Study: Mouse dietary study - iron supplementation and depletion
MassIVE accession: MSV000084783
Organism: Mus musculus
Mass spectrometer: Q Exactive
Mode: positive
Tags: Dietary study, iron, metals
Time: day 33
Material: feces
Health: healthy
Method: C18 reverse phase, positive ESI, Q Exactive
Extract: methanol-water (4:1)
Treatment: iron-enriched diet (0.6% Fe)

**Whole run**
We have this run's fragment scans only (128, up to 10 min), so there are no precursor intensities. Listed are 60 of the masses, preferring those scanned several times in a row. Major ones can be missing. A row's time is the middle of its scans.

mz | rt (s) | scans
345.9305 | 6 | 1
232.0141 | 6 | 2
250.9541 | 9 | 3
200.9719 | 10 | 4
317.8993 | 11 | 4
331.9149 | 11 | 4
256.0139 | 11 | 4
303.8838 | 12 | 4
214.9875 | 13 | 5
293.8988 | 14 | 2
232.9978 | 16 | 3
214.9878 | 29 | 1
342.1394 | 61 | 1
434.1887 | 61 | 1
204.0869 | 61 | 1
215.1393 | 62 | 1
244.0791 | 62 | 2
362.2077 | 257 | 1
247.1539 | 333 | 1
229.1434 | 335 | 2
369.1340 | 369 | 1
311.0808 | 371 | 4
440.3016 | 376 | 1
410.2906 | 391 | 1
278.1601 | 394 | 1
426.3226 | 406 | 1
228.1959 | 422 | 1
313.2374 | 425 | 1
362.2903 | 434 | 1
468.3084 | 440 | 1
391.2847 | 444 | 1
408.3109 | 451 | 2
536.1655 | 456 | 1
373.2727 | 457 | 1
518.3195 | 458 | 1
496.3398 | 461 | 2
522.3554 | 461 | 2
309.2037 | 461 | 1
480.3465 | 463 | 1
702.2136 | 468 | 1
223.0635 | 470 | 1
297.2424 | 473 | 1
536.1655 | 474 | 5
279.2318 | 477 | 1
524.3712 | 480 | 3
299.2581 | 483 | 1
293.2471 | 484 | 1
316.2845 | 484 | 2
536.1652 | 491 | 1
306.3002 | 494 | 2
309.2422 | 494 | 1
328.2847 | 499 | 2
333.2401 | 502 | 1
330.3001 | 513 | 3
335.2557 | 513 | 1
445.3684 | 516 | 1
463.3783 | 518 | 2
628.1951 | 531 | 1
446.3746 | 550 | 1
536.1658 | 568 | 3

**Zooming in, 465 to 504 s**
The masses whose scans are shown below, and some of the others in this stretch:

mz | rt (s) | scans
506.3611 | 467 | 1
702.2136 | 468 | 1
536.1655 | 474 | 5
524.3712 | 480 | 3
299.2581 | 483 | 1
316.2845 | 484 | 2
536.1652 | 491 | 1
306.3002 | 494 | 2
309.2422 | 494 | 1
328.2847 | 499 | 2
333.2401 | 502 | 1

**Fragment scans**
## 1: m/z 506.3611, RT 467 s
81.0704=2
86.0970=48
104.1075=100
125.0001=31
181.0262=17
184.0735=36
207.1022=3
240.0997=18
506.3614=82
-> Tentatively the lipid LPC O-18:2 (C26H52NO6P, [M+H]+). (p = 0.50).
Peak assignments: 86.0970 C5H12N+ | 104.1075 C5H14NO+ | 125.0001 C2H6O4P+ | 181.0262 C5H10O5P+ | 184.0735 C5H15NO4P+ | 240.0997 C8H19NO5P+ | 506.3614 C26H53NO6P+ (precursor)

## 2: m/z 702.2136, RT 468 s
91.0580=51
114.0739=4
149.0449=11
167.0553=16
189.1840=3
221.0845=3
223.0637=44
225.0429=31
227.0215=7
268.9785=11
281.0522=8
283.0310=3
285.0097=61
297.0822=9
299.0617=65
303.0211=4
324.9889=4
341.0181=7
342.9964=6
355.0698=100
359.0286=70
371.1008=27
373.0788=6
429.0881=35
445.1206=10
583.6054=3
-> Reads as siloxane background ion. (p = 0.95)

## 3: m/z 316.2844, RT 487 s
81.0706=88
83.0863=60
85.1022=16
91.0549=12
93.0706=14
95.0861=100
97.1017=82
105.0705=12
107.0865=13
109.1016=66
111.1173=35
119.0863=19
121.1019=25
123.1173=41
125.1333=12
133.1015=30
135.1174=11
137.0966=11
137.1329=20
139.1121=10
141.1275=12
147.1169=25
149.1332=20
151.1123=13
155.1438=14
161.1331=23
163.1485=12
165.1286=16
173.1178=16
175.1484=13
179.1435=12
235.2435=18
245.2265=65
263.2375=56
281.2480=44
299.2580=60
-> Tentatively FA 18:1+1O, CCCCCCCCC1OC1CCCCCCCC(=O)O (C18H34O3, [M+NH4]+). (p = 0.50).
Peak assignments: 81.0706 C6H9+ | 83.0863 C6H11+ | 85.1022 C6H13+ | 91.0549 C7H7+ | 93.0706 C7H9+ | 95.0861 C7H11+ | 97.1017 C7H13+ | 105.0705 C8H9+ | 107.0865 C8H11+ | 109.1016 C8H13+ | 111.1173 C8H15+ | 119.0863 C9H11+ | 121.1019 C9H13+ | 123.1173 C9H15+ | 125.1333 C9H17+ loss of C9H21NO3 | 133.1015 C10H13+ | 135.1174 C10H15+ | 137.0966 C9H13O+ | 137.1329 C10H17+ | 139.1121 C9H15O+ | 141.1275 C9H17O+ loss of C9H21NO2 | 147.1169 C11H15+ | 149.1332 C11H17+ | 151.1123 C10H15O+ | 155.1438 C10H19O+ loss of C8H19NO2 | 161.1331 C12H17+ | 163.1485 C12H19+ | 165.1286 C11H17O+ | 173.1178 C9H17O3+ loss of C9H21N | 235.2435 C17H31+ | 245.2265 C18H29+ | 263.2375 C18H31O+ loss of 2 H2O + NH3 | 281.2480 C18H33O2+ loss of H2O + NH3 | 299.2580 C18H35O3+ loss of NH3
Structure candidates for C18H34O3 [M+NH4]+, most likely first: FA 18:1+1O, CCCCCCCCC1OC1CCCCCCCC(=O)O (0.50) | other (0.50)

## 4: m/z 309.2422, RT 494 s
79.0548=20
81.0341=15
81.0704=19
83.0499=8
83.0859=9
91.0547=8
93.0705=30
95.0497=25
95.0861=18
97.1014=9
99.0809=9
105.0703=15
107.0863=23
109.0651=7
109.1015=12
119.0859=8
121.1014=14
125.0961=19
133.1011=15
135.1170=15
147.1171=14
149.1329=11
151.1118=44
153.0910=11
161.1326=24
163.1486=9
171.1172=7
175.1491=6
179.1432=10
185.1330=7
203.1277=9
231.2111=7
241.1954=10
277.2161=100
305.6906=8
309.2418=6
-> Probably FA 18:3;O methyl ester, C19H32O3, as [M+H]+. (p = 0.75).
Peak assignments: 79.0548 C6H7+ | 81.0341 C5H5O+ | 81.0704 C6H9+ | 83.0499 C5H7O+ | 83.0859 C6H11+ | 91.0547 C7H7+ | 93.0705 C7H9+ | 95.0497 C6H7O+ | 95.0861 C7H11+ | 97.1014 C7H13+ | 99.0809 C6H11O+ | 105.0703 C8H9+ | 107.0863 C8H11+ | 109.0651 C7H9O+ | 109.1015 C8H13+ | 119.0859 C9H11+ loss of C10H22O3 | 121.1014 C9H13+ loss of C10H20O3 | 125.0961 C8H13O+ loss of C11H20O2 | 133.1011 C10H13+ loss of C9H20O3 | 135.1170 C10H15+ loss of C9H18O3 | 147.1171 C11H15+ loss of C8H18O3 | 149.1329 C11H17+ loss of C8H16O3 | 151.1118 C10H15O+ loss of C9H18O2 | 153.0910 C9H13O2+ loss of C10H20O | 161.1326 C12H17+ loss of C7H16O3 | 163.1486 C12H19+ loss of C7H14O3 | 175.1491 C13H19+ loss of C6H14O3 | 179.1432 C12H19O+ loss of C7H14O2 | 231.2111 C17H27+ loss of C2H6O3 | 241.1954 C18H25+ | 277.2161 C18H29O2+ loss of CH4O | 309.2418 C19H33O3+ (precursor)

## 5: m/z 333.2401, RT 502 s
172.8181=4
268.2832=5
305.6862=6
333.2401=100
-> Composition C19H34NaO3+; not identified further. Another ion of the same compound would help confirm this.

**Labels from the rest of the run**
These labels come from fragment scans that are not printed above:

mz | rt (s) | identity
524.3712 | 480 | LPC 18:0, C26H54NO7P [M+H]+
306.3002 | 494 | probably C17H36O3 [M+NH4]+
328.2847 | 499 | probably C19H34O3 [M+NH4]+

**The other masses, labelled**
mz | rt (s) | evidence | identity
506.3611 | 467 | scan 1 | tentatively LPC O-18:2, C26H52NO6P [M+H]+
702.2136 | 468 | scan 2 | probably a siloxane background ion
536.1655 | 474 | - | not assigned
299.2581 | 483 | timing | probably [M+H]+ of the molecule that gives 316.2845 (tentatively FA 18:1+1O)
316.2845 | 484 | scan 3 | tentatively FA 18:1+1O, C18H34O3 [M+NH4]+
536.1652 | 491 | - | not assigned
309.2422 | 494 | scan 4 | likely FA 18:3;O methyl ester, C19H32O3 [M+H]+
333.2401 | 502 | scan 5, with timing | probably [M+Na]+ of the molecule that gives 328.2847 (C19H34O3)

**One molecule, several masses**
- At 484 s, 2 masses probably come from one molecule, tentatively FA 18:1+1O (C18H34O3): 316.2845 [M+NH4]+ and 299.2581 [M+H]+.
- At 499 s, 2 masses probably come from one molecule, C19H34O3: 328.2847 [M+NH4]+ and 333.2401 [M+Na]+.